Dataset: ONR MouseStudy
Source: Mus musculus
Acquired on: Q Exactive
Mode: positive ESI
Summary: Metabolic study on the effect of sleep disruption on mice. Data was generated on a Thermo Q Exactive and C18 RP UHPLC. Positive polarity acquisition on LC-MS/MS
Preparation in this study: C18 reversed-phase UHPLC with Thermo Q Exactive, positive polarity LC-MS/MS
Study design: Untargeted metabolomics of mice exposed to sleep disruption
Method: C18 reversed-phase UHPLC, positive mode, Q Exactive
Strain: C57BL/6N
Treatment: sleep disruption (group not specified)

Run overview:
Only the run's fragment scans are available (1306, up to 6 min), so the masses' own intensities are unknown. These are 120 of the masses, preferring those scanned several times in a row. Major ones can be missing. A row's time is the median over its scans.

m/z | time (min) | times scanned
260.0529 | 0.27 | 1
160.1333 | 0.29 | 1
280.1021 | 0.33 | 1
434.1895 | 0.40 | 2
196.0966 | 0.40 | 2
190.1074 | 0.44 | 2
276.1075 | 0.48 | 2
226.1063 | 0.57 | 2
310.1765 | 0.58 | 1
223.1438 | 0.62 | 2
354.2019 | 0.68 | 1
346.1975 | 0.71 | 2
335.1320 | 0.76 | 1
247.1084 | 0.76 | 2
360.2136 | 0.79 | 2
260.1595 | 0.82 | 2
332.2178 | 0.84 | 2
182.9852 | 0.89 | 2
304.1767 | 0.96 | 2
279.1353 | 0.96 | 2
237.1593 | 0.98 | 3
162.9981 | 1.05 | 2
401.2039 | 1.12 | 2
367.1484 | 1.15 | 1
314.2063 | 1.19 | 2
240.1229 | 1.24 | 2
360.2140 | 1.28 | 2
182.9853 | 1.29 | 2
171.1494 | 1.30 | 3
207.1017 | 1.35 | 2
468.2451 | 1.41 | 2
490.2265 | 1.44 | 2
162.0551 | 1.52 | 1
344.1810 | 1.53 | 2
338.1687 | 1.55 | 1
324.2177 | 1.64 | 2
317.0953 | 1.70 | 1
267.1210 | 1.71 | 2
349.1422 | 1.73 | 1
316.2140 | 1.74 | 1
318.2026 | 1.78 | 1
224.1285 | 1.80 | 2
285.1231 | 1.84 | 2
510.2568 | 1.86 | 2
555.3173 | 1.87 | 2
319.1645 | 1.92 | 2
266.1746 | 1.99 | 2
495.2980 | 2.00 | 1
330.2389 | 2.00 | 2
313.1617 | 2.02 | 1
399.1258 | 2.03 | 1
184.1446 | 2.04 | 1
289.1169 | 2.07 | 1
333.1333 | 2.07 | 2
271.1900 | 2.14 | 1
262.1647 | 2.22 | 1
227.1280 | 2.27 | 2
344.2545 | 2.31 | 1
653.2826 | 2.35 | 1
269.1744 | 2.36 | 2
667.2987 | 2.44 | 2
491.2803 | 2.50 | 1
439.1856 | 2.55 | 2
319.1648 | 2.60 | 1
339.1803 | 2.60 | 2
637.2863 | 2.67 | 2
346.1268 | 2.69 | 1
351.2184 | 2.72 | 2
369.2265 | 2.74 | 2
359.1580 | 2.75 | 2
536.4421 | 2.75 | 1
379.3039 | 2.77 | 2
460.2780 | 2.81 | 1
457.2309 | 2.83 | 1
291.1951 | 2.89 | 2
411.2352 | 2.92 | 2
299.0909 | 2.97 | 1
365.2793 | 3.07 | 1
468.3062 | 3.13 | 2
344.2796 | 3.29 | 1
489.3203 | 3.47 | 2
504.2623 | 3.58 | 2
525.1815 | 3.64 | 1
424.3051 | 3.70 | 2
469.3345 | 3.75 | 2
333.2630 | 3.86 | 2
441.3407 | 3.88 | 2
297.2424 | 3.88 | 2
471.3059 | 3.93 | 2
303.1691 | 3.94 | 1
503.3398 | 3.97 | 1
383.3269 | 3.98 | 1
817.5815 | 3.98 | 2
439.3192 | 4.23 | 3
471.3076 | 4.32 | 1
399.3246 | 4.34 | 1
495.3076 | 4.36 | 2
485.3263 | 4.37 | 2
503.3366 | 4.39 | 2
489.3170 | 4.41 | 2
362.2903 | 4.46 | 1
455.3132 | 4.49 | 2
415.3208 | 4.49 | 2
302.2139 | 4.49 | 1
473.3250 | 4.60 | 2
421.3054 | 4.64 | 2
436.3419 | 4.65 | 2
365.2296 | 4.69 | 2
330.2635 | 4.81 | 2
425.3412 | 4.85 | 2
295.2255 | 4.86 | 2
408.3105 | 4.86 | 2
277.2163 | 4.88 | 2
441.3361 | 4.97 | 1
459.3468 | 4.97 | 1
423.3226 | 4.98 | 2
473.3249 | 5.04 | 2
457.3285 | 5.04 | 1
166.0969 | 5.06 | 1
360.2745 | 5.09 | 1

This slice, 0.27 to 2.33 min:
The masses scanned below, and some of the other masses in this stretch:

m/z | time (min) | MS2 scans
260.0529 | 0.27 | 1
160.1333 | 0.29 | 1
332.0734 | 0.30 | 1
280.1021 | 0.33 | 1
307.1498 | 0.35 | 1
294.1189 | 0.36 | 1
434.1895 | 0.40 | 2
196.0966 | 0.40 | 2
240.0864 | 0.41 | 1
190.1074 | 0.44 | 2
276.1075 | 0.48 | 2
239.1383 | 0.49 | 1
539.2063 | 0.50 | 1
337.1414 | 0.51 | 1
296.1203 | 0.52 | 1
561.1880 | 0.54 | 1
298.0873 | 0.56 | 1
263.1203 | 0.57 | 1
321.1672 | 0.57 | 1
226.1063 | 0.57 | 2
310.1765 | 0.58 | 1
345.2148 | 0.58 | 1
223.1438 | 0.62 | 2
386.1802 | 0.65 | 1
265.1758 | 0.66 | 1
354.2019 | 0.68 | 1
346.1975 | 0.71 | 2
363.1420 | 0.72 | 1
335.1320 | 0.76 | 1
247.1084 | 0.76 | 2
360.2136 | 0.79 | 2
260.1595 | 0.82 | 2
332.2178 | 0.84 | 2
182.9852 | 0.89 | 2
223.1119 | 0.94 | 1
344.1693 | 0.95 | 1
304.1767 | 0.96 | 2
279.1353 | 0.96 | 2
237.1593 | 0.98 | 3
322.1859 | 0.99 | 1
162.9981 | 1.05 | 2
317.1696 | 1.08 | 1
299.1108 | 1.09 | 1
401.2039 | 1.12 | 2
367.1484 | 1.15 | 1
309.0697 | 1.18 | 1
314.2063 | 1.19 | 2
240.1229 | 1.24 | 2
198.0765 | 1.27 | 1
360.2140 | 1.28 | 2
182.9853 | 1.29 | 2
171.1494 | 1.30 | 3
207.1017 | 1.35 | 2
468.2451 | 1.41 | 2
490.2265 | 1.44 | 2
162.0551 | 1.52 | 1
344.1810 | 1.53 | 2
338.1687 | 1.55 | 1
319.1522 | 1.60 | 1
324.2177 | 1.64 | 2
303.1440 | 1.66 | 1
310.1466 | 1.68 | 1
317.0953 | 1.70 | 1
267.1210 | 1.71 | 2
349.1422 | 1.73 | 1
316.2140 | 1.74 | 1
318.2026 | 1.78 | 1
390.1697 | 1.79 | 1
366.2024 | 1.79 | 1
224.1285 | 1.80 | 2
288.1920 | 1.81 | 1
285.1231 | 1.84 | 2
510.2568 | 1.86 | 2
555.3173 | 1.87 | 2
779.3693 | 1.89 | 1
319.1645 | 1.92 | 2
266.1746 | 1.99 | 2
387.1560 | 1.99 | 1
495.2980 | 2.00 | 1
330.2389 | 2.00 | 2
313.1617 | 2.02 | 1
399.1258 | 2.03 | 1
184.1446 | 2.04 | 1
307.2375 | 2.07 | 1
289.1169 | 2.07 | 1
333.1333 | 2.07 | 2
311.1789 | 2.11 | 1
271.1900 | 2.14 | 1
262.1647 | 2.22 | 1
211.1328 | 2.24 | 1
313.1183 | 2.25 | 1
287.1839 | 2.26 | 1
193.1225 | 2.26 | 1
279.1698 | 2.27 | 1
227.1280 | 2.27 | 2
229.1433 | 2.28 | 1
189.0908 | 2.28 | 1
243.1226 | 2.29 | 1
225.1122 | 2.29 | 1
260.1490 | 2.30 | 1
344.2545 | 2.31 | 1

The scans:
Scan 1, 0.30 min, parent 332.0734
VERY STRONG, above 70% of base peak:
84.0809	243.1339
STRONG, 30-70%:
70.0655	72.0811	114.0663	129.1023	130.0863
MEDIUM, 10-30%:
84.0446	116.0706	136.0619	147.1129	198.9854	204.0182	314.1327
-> Tentatively N-Acetylmuramic Acid, CC(=O)NC1C(O)OC(CO)C(O)C1OC(C)C(=O)O (C11H19NO8, [M+K]+). This ion alone may not settle the call. Confidence 0.51.
Fragment ions: 204.0182 C9H9KO3+•; 130.0863 C6H12NO2+; 116.0706 C5H10NO2+; 84.0809 C5H10N+; 84.0446 C4H6NO+; 72.0811 C4H10N+; 70.0655 C4H8N+

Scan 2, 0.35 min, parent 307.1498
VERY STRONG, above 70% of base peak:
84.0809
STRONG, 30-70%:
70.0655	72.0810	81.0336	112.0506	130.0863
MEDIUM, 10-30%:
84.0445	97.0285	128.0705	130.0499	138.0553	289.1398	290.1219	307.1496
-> Ion formula probably C12H23N2O7+. This ion alone may not settle the call. Confidence 0.87.
Fragment ions: 307.1496 C12H23N2O7+ precursor; 290.1219 C12H20NO7+ loss of NH3; 289.1398 C12H21N2O6+ loss of H2O; 138.0553 C7H8NO2+; 130.0863 C6H12NO2+; 130.0499 C5H8NO3+; 128.0705 C6H10NO2+; 97.0285 C5H5O2+; 84.0809 C5H10N+; 84.0445 C4H6NO+; 81.0336 C5H5O+; 72.0810 C4H10N+; 70.0655 C4H8N+

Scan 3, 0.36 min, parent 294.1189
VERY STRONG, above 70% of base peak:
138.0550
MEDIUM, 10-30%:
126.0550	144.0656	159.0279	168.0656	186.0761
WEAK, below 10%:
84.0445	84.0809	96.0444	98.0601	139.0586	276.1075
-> Appears at about the same time as scan 1, and together they fit one molecule, C11H19NO8, as [M+K]+ there and [M+H]+ here. Level 2: N-Acetylmuramic Acid | C11H19NO8 | [M+H]+ | CC(=O)NC1C(O)OC(CO)C(O)C1OC(C)C(=O)O.
Fragment ions: 276.1075 C11H18NO7+ loss of H2O; 186.0761 C8H12NO4+; 168.0656 C8H10NO3+; 144.0656 C6H10NO3+; 138.0550 C7H8NO2+; 126.0550 C6H8NO2+; 98.0601 C5H8NO+; 96.0444 C5H6NO+; 84.0445 C4H6NO+

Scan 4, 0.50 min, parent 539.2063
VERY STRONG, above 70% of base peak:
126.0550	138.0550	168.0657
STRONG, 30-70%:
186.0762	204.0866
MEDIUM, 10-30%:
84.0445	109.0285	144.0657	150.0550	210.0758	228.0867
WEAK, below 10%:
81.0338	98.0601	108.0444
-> [M+H]+ of C21H34N2O14. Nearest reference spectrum (NAG)(DAM)-None, CC(=O)NC1C(OC2C(COC(C)=O)OC(O)C(NC(C)=O)C2OC(C)C(=O)O)OC(CO)C(O)C1O; the fit is partial, so an isomer is as likely.
Fragment ions: 210.0758 C10H12NO4+; 204.0866 C8H14NO5+; 186.0762 C8H12NO4+; 168.0657 C8H10NO3+; 150.0550 C8H8NO2+; 144.0657 C6H10NO3+; 138.0550 C7H8NO2+; 126.0550 C6H8NO2+; 109.0285 C6H5O2+; 108.0444 C6H6NO+; 84.0445 C4H6NO+

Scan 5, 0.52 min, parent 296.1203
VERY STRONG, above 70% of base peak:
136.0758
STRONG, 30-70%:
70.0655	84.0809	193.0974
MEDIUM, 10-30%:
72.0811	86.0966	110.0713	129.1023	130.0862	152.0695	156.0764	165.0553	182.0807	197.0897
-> Low-mass fragments fit 156.0764 C6H10N3O2+, 86.0966 C5H12N+, 84.0809 C5H10N+, 72.0811 C4H10N+, 70.0655 C4H8N+. Commonly read as 86.0966 (leucine or isoleucine immonium), 84.0809 (lysine or pipecolate immonium), 70.0655 (proline immonium), though other structures fit.

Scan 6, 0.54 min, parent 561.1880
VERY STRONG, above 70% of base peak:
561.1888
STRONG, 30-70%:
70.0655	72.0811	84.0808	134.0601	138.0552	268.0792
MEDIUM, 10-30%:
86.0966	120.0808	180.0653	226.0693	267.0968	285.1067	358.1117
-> Appears at about the same time as scan 4, and the two masses fit one molecule, C21H34N2O14, as [M+H]+ there and [M+Na]+ here. [M+Na]+ of C21H34N2O14; a weak lead is (NAG)(DAM)-None, CC(=O)NC1C(OC2C(COC(C)=O)OC(O)C(NC(C)=O)C2OC(C)C(=O)O)OC(CO)C(O)C1O or something close to it. This ion alone may not settle the call. Confidence 0.59.
Fragment ions: 561.1888 C21H34N2NaO14+ precursor; 358.1117 C13H21NNaO9+; 268.0792 C10H15NNaO6+; 226.0693 C8H13NNaO5+; 180.0653 C9H10NO3+; 138.0552 C7H8NO2+; 134.0601 C8H8NO+; 120.0808 C8H10N+; 86.0966 C5H12N+; 84.0808 C5H10N+; 72.0811 C4H10N+; 70.0655 C4H8N+

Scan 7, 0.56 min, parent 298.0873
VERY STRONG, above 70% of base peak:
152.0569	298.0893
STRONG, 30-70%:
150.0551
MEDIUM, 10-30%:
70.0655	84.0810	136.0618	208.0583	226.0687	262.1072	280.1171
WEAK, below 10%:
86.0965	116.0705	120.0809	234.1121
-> Ion formula probably C11H17NNaO7+. This ion alone may not settle the call.

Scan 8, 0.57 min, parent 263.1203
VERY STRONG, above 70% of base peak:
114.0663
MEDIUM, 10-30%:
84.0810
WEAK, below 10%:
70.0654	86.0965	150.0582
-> Low-mass fragments fit 86.0965 C5H12N+, 84.0810 C5H10N+, 70.0654 C4H8N+.

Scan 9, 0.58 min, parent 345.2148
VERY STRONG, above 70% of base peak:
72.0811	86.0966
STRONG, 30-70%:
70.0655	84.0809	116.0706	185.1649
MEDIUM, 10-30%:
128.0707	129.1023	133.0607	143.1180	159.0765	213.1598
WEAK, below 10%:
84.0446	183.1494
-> Ion C15H29N4O5+, likely [M+H]+ of C15H28N4O5; structure open. This scan alone may not settle the call. Confidence 0.83.
Fragment ions: 213.1598 C11H21N2O2+; 185.1649 C10H21N2O+; 183.1494 C10H19N2O+; 159.0765 C6H11N2O3+; 143.1180 C7H15N2O+; 133.0607 C4H9N2O3+; 129.1023 C6H13N2O+; 128.0707 C6H10NO2+; 116.0706 C5H10NO2+; 86.0966 C5H12N+; 84.0809 C5H10N+; 84.0446 C4H6NO+; 72.0811 C4H10N+; 70.0655 C4H8N+

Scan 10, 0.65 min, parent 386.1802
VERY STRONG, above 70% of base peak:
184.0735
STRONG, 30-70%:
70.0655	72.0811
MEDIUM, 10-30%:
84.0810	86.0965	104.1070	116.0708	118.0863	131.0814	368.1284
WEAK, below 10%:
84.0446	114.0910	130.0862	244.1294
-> Low-mass fragments fit 131.0814 C5H11N2O2+, 118.0863 C5H12NO2+, 116.0708 C5H10NO2+, 104.1070 C5H14NO+, 86.0965 C5H12N+, 84.0810 C5H10N+, 84.0446 C4H6NO+, 72.0811 C4H10N+, 70.0655 C4H8N+. Commonly read as 84.0810 (lysine or pipecolate immonium), 70.0655 (proline immonium), though other structures fit.

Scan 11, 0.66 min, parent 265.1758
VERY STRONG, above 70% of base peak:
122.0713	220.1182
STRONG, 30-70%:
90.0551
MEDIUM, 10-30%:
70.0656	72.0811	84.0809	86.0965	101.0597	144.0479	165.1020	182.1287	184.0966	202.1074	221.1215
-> Ion C11H25N2O5+, likely [M+NH4]+ of C11H21NO5; structure open. Confidence 0.92. Class: Carboxylic acids and derivatives.
Fragment ions: 220.1182 C9H18NO5+ loss of C2H7N; 202.1074 C9H16NO4+; 184.0966 C9H14NO3+; 165.1020 C9H13N2O+; 101.0597 C5H9O2+; 90.0551 C3H8NO2+; 86.0965 C5H12N+; 84.0809 C5H10N+; 72.0811 C4H10N+; 70.0656 C4H8N+

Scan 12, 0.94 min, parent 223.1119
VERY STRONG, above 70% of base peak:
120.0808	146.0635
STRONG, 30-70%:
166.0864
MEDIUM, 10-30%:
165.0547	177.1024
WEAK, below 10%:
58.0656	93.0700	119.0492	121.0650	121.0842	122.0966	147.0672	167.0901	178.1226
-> Low-mass fragments fit 58.0656 C3H8N+.

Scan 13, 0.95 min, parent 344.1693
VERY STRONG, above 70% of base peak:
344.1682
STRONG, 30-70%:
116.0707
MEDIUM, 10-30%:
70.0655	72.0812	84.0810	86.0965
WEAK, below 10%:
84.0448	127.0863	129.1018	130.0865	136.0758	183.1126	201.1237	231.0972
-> Low-mass fragments fit 116.0707 C5H10NO2+, 86.0965 C5H12N+, 84.0810 C5H10N+, 84.0448 C4H6NO+, 72.0812 C4H10N+, 70.0655 C4H8N+. Commonly read as 86.0965 (leucine or isoleucine immonium), 84.0810 (lysine or pipecolate immonium), 70.0655 (proline immonium), though other structures fit.

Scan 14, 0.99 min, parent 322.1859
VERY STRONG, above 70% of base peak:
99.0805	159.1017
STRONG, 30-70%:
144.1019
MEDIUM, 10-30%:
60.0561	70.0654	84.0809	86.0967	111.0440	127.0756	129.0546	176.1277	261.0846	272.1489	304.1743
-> Ion formula probably C15H24N5O3+. This ion alone may not settle the call. Confidence 0.57.
Fragment ions: 272.1489 C14H18N5O+; 176.1277 C8H18NO3+; 159.1017 C8H15O3+; 144.1019 C7H14NO2+; 129.0546 C6H9O3+; 127.0756 C7H11O2+; 111.0440 C6H7O2+; 99.0805 C6H11O+; 86.0967 C5H12N+; 84.0809 C5H10N+; 70.0654 C4H8N+

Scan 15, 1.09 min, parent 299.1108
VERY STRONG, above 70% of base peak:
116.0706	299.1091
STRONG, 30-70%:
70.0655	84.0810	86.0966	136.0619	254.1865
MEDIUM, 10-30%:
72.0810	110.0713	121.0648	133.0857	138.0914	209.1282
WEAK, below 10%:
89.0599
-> Ion formula probably C10H15N6O5+. This ion alone may not settle the call. Confidence 0.57.
Fragment ions: 299.1091 C10H15N6O5+ precursor; 209.1282 C9H15N5O+•; 136.0619 C5H6N5+; 133.0857 C6H13O3+; 116.0706 C5H10NO2+; 110.0713 C5H8N3+; 89.0599 C4H9O2+; 86.0966 C5H12N+; 84.0810 C5H10N+; 72.0810 C4H10N+; 70.0655 C4H8N+

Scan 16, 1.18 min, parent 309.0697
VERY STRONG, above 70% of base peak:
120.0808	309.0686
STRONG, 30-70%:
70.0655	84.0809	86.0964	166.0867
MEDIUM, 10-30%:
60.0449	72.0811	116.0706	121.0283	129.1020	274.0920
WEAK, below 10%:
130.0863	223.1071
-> Low-mass fragments fit 120.0808 C8H10N+, 116.0706 C5H10NO2+, 86.0964 C5H12N+, 84.0809 C5H10N+, 72.0811 C4H10N+, 70.0655 C4H8N+, 60.0449 C2H6NO+. Commonly read as 120.0808 (phenylalanine immonium), 86.0964 (leucine or isoleucine immonium), 84.0809 (lysine or pipecolate immonium), though other structures fit.

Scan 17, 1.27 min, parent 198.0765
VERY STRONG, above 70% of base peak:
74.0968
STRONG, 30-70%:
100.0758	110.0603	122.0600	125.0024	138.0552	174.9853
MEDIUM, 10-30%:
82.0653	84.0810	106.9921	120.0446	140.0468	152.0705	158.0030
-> Ion C9H12NO4+, likely [M+H]+ of C9H11NO4; structure open. Confidence 0.85.
Fragment ions: 152.0705 C8H10NO2+ loss of CH2O2; 140.0468 C7H8O3+•; 138.0552 C7H8NO2+ loss of C2H4O2; 122.0600 C7H8NO+ loss of C2H4O3; 120.0446 C7H6NO+ loss of C2H6O3; 110.0603 C6H8NO+ loss of C3H4O3; 100.0758 C5H10NO+ loss of C4H2O3; 84.0810 C5H10N+; 82.0653 C5H8N+

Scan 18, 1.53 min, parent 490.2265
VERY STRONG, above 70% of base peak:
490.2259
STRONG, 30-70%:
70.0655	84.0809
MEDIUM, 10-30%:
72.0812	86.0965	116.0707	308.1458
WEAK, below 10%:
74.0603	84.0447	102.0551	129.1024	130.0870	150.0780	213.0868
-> Ion formula probably C22H36NO11+. This scan alone may not settle the call. Confidence 0.69.
Ranked candidates: C=CC1C(OC2OC(CO)C(O)C(O)C2O)OC=C(C(=O)OC)C1CC(=O)OCC[N+](C)(C)C as [M]+ (in silico) (0.09); C=C(C)CCOC(=O)CC1C(C(=O)OC)=COC(OC2OC(CO)C(O)C(O)C2O)C1=CC as [M+NH4]+ (0.08); none of these (0.83)
Fragment ions: 490.2259 C22H36NO11+ precursor; 130.0870 C6H12NO2+; 116.0707 C5H10NO2+; 102.0551 C4H8NO2+; 86.0965 C5H12N+; 84.0809 C5H10N+; 84.0447 C4H6NO+; 74.0603 C3H8NO+; 72.0812 C4H10N+; 70.0655 C4H8N+

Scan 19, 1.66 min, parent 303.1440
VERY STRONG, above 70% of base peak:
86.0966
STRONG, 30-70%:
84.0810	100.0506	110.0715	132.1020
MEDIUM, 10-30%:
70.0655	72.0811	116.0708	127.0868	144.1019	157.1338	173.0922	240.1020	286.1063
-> Low-mass fragments fit 116.0708 C5H10NO2+, 86.0966 C5H12N+, 84.0810 C5H10N+, 72.0811 C4H10N+, 70.0655 C4H8N+. Commonly read as 86.0966 (leucine or isoleucine immonium), 84.0810 (lysine or pipecolate immonium), 70.0655 (proline immonium), though other structures fit. Ranked ion formulas (unconfirmed): C15H19N4O3+, score 0.12.

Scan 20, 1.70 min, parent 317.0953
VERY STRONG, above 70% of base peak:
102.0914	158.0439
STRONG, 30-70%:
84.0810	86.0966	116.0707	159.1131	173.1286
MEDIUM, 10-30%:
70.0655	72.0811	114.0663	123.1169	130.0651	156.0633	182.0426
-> Ion formula probably C11H14N6NaO4+. Confidence 0.59.
Fragment ions: 156.0633 C5H11NNaO3+; 116.0707 C5H10NO2+; 114.0663 C4H8N3O+; 102.0914 C5H12NO+; 86.0966 C5H12N+; 84.0810 C5H10N+; 72.0811 C4H10N+; 70.0655 C4H8N+

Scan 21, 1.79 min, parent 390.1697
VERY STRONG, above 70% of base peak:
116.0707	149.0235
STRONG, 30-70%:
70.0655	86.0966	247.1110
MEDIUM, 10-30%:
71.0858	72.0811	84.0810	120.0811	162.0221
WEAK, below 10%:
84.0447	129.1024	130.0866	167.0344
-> Ranked ion formulas (unconfirmed): C24H24NO4+, score 0.63; C16H28N3O6S+, score 0.35. Under C24H24NO4+: assigned ions: 247.1110 C18H15O+, 167.0344 C8H7O4+, 149.0235 C8H5O3+, 130.0866 C6H12NO2+, 120.0811 C8H10N+, 116.0707 C5H10NO2+, 86.0966 C5H12N+, 84.0810 C5H10N+, 84.0447 C4H6NO+, 72.0811 C4H10N+, 71.0858 C5H11+, 70.0655 C4H8N+.

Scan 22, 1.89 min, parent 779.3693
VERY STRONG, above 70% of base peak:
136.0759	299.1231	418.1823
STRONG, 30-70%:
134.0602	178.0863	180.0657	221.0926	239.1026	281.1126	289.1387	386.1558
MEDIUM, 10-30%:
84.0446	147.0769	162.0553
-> Low-mass fragments fit 84.0446 C4H6NO+. Commonly read as 84.0446 (glutamate or glutamine fragment), though other structures fit.

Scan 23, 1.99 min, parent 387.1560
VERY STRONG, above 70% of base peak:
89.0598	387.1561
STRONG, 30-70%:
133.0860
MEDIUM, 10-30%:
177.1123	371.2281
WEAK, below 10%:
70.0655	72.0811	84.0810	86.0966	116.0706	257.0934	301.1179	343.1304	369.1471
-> Ion formula probably C20H23N2O6+. This scan alone may not settle the call. Confidence 0.56.
Fragment ions: 387.1561 C20H23N2O6+ precursor; 369.1471 C20H21N2O5+ loss of H2O; 343.1304 C18H19N2O5+ loss of C2H4O; 301.1179 C16H17N2O4+ loss of C4H6O2; 257.0934 C14H13N2O3+; 177.1123 C8H17O4+; 133.0860 C6H13O3+; 116.0706 C5H10NO2+; 89.0598 C4H9O2+; 86.0966 C5H12N+; 84.0810 C5H10N+; 72.0811 C4H10N+; 70.0655 C4H8N+

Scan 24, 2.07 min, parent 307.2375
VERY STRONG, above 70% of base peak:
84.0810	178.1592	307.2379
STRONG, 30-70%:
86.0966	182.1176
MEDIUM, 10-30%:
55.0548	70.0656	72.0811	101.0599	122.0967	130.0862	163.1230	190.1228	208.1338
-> Low-mass fragments fit 163.1230 C10H15N2+, 122.0967 C8H12N+, 86.0966 C5H12N+, 84.0810 C5H10N+, 72.0811 C4H10N+, 70.0656 C4H8N+, 55.0548 C4H7+. Commonly read as 86.0966 (leucine or isoleucine immonium), 84.0810 (lysine or pipecolate immonium), 70.0656 (proline immonium), though other structures fit. Ranked ion formulas (unconfirmed): C18H31N2O2+, score 0.40.

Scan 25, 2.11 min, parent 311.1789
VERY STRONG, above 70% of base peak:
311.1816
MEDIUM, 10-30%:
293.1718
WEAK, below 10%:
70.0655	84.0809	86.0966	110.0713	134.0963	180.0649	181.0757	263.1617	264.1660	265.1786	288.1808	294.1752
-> Low-mass fragments fit 134.0963 C9H12N+, 86.0966 C5H12N+, 84.0809 C5H10N+, 70.0655 C4H8N+. Commonly read as 86.0966 (leucine or isoleucine immonium), 84.0809 (lysine or pipecolate immonium), 70.0655 (proline immonium), though other structures fit.

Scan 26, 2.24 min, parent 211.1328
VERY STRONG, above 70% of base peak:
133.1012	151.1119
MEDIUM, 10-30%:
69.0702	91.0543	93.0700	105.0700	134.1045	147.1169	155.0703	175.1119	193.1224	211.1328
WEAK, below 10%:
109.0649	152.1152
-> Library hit: Jasmonic acid; C12H18O3; [M+H]+; CCC=CCC1C(=O)CCC1CC(=O)O.
Fragment ions: 211.1328 C12H19O3+ precursor; 193.1224 C12H17O2+ loss of H2O; 175.1119 C12H15O+ loss of 2 H2O; 155.0703 C8H11O3+ from *CC1C(=O)CCC1CC(=O)O; 151.1119 C10H15O+ from *C1CCC(=O)C1CC=CCC; 147.1169 C11H15+ loss of CH2O2 + H2O; 133.1012 C10H13+ loss of C2H6O3; 109.0649 C7H9O+; 105.0700 C8H9+; 93.0700 C7H9+; 91.0543 C7H7+; 69.0702 C5H9+ from *CC=CCC

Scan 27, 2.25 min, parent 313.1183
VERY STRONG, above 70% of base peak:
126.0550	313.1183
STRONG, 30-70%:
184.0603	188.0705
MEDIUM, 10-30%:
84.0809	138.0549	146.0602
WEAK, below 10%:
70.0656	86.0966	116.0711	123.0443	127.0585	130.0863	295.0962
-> Ion C17H17N2O4+, likely [M+H]+ of C17H16N2O4; structure open. Confidence 0.99.
Ranked candidates for C17H16N2O4 [M+H]+: Calipyridone C, Cc1cc(O)cc(=O)n1C(Cc1c[nH]c2ccccc12)C(=O)O (0.50); 2-(2,6-dihydroxyanilino)-3-(1H-indol-3-yl)propanoic acid, O=C(O)C(Cc1c[nH]c2ccccc12)Nc1c(O)cccc1O (0.03); none of these (0.47)
Fragment ions: 313.1183 C17H17N2O4+ precursor; 188.0705 C11H10NO2+; 184.0603 C8H10NO4+; 146.0602 C9H8NO+; 138.0549 C7H8NO2+; 126.0550 C6H8NO2+; 123.0443 C7H7O2+; 116.0711 C5H10NO2+; 84.0809 C5H10N+; 70.0656 C4H8N+

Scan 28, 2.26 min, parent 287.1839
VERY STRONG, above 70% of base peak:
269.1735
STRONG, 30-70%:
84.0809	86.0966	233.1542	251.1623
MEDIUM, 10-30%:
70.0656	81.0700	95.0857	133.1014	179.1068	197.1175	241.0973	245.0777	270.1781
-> Mass differences fit H2O to 269.1735, 2 H2O to 251.1623. Low-mass fragments fit 133.1014 C10H13+, 95.0857 C7H11+, 86.0966 C5H12N+, 84.0809 C5H10N+, 81.0700 C6H9+, 70.0656 C4H8N+. Commonly read as 86.0966 (leucine or isoleucine immonium), 84.0809 (lysine or pipecolate immonium), 70.0656 (proline immonium), though other structures fit.

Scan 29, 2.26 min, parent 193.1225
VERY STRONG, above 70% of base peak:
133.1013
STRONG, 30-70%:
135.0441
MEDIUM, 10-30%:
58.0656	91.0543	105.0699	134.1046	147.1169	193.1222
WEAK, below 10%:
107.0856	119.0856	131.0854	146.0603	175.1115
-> Appears at about the same time as scan 26, and together they fit one molecule, C12H18O3, as [M+H]+ there and [M+H-H2O]+ here. So this ion is probably C12H17O2+.
Ranked candidates for C12H16O2 [M+H]+: CC(=O)OC1CC2CC1C1CC=CC21 (0.11); C=C(C)C1C=CC2(C)OC(=O)CC2C1 (0.06); none of these (0.83)
Fragment ions: 193.1222 C12H17O2+ precursor; 175.1115 C12H15O+ loss of H2O; 147.1169 C11H15+ loss of CH2O2; 135.0441 C8H7O2+ loss of C4H10; 133.1013 C10H13+ loss of C2H4O2; 131.0854 C10H11+ loss of C2H6O2; 119.0856 C9H11+ loss of C3H6O2; 107.0856 C8H11+ loss of C4H6O2; 105.0699 C8H9+ loss of C4H8O2; 91.0543 C7H7+

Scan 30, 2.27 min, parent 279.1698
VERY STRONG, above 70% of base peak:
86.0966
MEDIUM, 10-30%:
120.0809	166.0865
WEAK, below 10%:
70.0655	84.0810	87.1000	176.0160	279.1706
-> H-Leu-Phe-OH, C15H22N2O3, [M+H]+, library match (level 2). SMILES CC(C)CC(N)C(=O)NC(Cc1ccccc1)C(=O)O Stereochemistry is not determined. Class: Organic acids and derivatives / Carboxylic acids and derivatives.
Fragment ions: 279.1706 C15H23N2O3+ precursor; 166.0865 C9H12NO2+; 120.0809 C8H10N+; 86.0966 C5H12N+; 84.0810 C5H10N+; 70.0655 C4H8N+

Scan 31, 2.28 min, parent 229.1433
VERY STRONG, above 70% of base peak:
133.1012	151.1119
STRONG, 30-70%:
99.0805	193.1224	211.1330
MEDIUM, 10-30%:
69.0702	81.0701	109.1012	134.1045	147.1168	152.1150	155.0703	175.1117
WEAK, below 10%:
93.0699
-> Ion C12H21O4+, likely [M+H]+ of C12H20O4; structure open. Confidence 0.93.
Ranked candidates for C12H20O4 [M+H]+: 11-hydroxy-9,10-dihydrojasmonic acid, CC(O)CCCC1C(=O)CCC1CC(=O)O (0.09); 12-hydroxy-9,10-dihydrojasmonic acid, O=C(O)CC1CCC(=O)C1CCCCCO (0.06); CCC(O)CCC1C(=O)CCC1CC(=O)O (in silico) (0.03); none of these (0.82)
Fragment ions: 211.1330 C12H19O3+ loss of H2O; 193.1224 C12H17O2+ loss of 2 H2O; 175.1117 C12H15O+ loss of 3 H2O; 155.0703 C8H11O3+ loss of C4H10O; 151.1119 C10H15O+ loss of C2H6O3; 147.1168 C11H15+; 133.1012 C10H13+; 109.1012 C8H13+; 99.0805 C6H11O+; 93.0699 C7H9+; 81.0701 C6H9+; 69.0702 C5H9+

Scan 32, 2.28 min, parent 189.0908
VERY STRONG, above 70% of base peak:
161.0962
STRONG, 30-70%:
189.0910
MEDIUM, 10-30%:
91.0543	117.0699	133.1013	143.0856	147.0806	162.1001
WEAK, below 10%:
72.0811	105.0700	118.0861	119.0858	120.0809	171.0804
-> Composition C12H13O2+; not identified further. Confidence 1.00.
Fragment ions: 189.0910 C12H13O2+ precursor; 171.0804 C12H11O+ loss of H2O; 161.0962 C11H13O+ loss of CO; 147.0806 C10H11O+ loss of C2H2O; 143.0856 C11H11+ loss of CH2O2; 133.1013 C10H13+ loss of C2O2; 119.0858 C9H11+ loss of C3H2O2; 117.0699 C9H9+ loss of C3H4O2; 105.0700 C8H9+ loss of C4H4O2; 91.0543 C7H7+ loss of C5H6O2

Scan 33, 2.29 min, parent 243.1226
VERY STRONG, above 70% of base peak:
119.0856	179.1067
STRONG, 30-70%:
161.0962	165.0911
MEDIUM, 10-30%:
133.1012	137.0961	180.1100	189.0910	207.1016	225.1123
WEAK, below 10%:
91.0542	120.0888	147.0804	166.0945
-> Composition C12H19O5+; not identified further. Confidence 1.00.
Fragment ions: 225.1123 C12H17O4+ loss of H2O; 207.1016 C12H15O3+ loss of 2 H2O; 189.0910 C12H13O2+ loss of 3 H2O; 179.1067 C11H15O2+ loss of CH2O2 + H2O; 165.0911 C10H13O2+ loss of C2H6O3; 161.0962 C11H13O+; 147.0804 C10H11O+; 137.0961 C9H13O+; 133.1012 C10H13+; 119.0856 C9H11+; 91.0542 C7H7+

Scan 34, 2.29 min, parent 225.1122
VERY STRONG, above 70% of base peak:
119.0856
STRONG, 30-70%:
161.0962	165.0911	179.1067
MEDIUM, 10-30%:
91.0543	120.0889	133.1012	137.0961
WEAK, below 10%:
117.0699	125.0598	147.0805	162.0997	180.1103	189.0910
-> Composition C12H17O4+; not identified further. Confidence 1.00.
Fragment ions: 189.0910 C12H13O2+ loss of 2 H2O; 179.1067 C11H15O2+ loss of CH2O2; 165.0911 C10H13O2+ loss of C2H4O2; 161.0962 C11H13O+ loss of CH2O2 + H2O; 147.0805 C10H11O+ loss of C2H6O3; 137.0961 C9H13O+ loss of C3H4O3; 133.1012 C10H13+ loss of C2H4O4; 125.0598 C7H9O2+; 119.0856 C9H11+; 117.0699 C9H9+; 91.0543 C7H7+

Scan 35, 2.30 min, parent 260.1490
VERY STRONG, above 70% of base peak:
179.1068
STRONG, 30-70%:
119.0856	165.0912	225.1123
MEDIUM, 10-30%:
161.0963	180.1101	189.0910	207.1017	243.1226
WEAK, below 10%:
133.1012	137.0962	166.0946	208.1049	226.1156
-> Ion C12H22NO5+, likely [M+NH4]+ of C12H18O5; structure open. Confidence 0.98.
Fragment ions: 243.1226 C12H19O5+ loss of NH3; 225.1123 C12H17O4+ loss of H2O + NH3; 207.1017 C12H15O3+ loss of 2 H2O + NH3; 189.0910 C12H13O2+; 179.1068 C11H15O2+; 165.0912 C10H13O2+; 161.0963 C11H13O+; 137.0962 C9H13O+; 133.1012 C10H13+; 119.0856 C9H11+

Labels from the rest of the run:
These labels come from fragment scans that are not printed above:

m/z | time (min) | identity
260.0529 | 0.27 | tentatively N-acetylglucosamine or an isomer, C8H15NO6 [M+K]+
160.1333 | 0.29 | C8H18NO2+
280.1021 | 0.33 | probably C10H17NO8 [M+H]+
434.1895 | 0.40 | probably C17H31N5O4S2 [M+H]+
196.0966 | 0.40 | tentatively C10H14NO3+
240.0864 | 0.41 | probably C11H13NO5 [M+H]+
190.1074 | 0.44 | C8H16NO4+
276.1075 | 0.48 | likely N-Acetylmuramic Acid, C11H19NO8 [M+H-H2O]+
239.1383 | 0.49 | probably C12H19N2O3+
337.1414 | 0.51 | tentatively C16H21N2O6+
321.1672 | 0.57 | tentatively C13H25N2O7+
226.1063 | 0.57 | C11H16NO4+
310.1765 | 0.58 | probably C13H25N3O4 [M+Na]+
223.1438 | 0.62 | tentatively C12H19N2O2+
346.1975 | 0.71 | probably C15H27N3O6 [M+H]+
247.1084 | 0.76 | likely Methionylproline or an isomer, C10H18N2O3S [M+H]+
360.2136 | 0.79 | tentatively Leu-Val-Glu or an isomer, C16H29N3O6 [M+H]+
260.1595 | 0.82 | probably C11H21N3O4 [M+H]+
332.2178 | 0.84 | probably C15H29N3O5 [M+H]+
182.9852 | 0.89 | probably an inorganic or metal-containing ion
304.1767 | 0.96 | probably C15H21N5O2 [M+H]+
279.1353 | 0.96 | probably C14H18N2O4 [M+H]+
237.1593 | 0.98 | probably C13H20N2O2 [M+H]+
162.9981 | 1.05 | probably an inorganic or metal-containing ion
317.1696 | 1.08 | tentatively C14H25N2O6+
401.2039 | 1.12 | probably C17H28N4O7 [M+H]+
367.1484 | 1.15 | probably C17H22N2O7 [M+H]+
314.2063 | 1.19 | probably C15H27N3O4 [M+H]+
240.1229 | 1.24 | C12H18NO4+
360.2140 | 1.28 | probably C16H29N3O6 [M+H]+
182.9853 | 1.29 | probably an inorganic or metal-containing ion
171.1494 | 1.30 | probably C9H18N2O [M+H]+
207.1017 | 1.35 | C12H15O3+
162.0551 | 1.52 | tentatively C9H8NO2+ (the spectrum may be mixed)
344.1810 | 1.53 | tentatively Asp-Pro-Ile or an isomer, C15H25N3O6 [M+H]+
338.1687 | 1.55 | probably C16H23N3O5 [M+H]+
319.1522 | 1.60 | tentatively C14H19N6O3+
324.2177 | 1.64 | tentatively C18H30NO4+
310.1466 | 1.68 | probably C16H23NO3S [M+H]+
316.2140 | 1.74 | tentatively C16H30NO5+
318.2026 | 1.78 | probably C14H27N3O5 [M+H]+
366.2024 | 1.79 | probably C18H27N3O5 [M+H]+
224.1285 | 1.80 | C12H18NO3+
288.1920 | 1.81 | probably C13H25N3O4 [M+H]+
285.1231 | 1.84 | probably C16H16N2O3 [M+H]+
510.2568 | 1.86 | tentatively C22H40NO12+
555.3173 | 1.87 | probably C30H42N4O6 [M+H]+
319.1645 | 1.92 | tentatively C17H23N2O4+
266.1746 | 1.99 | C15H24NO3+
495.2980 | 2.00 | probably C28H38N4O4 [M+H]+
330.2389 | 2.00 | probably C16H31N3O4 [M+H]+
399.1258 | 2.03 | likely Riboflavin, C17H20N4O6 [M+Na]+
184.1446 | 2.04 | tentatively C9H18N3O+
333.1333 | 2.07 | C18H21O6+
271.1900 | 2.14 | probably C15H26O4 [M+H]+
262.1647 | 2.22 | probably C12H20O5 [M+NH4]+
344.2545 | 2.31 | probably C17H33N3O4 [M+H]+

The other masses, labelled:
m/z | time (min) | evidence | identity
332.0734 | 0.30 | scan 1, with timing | probably [M+K]+ of the molecule that gives 294.1189 (putatively N-Acetylmuramic Acid)
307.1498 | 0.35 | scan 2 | tentatively C12H23N2O7+
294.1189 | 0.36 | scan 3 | putatively N-Acetylmuramic Acid, C11H19NO8 [M+H]+
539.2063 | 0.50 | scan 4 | tentatively (NAG)(DAM)-None or an isomer, C21H34N2O14 [M+H]+
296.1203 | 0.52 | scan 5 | no label
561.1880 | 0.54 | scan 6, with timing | probably [M+Na]+ of the molecule that gives 539.2063 (tentatively (NAG)(DAM)-None or an isomer)
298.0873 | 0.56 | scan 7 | tentatively C11H17NNaO7+
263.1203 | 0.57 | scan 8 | no label
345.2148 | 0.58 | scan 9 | probably C15H28N4O5 [M+H]+
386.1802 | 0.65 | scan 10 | no label
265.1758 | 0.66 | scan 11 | probably C11H21NO5 [M+NH4]+
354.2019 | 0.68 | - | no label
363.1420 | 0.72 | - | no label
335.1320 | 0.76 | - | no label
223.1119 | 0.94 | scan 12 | no label
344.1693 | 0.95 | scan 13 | no label
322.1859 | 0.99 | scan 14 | tentatively C15H24N5O3+
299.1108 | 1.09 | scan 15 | tentatively C10H15N6O5+
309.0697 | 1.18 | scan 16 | no label
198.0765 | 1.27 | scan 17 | probably C9H11NO4 [M+H]+
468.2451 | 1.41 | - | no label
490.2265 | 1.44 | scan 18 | tentatively C22H36NO11+
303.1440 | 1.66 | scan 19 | no label
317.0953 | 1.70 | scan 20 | tentatively C11H14N6NaO4+
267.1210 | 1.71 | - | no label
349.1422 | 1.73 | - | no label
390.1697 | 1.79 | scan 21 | no label
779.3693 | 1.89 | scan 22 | no label
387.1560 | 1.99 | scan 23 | tentatively C20H23N2O6+
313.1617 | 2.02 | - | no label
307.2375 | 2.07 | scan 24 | no label
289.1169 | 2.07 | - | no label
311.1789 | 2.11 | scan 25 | no label
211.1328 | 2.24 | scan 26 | putatively Jasmonic acid, C12H18O3 [M+H]+
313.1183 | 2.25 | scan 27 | probably C17H16N2O4 [M+H]+
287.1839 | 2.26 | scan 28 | no label
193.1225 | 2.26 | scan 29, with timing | probably [M+H-H2O]+ of the molecule that gives 211.1328 (putatively Jasmonic acid)
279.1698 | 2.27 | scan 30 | putatively H-Leu-Phe-OH or an isomer, C15H22N2O3 [M+H]+
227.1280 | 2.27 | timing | probably [M+H-H2O]+ of the molecule that gives 262.1647 (C12H20O5)
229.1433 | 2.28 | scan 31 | probably C12H20O4 [M+H]+
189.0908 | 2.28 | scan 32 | C12H13O2+
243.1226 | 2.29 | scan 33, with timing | probably [M+H]+ of the molecule that gives 260.1490 (C12H18O5)
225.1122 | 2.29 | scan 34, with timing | probably [M+H-H2O]+ of the molecule that gives 260.1490 (C12H18O5)
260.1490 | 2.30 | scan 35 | probably C12H18O5 [M+NH4]+

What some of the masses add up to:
- At 0.36 min, 2 masses probably come from one molecule, putatively N-Acetylmuramic Acid (C11H19NO8): 294.1189 [M+H]+ and 332.0734 [M+K]+.
- At 0.50 min, 2 masses probably come from one molecule, tentatively (NAG)(DAM)-None or an isomer (C21H34N2O14): 539.2063 [M+H]+ and 561.1880 [M+Na]+.
- At 2.22 min, 2 masses probably come from one molecule, C12H20O5: 262.1647 [M+NH4]+ and 227.1280 [M+H-H2O]+.
- At 2.24 min, 2 masses probably come from one molecule, putatively Jasmonic acid (C12H18O3): 211.1328 [M+H]+ and 193.1225 [M+H-H2O]+.
- At 2.30 min, 3 masses probably come from one molecule, C12H18O5: 260.1490 [M+NH4]+, 243.1226 [M+H]+ and 225.1122 [M+H-H2O]+.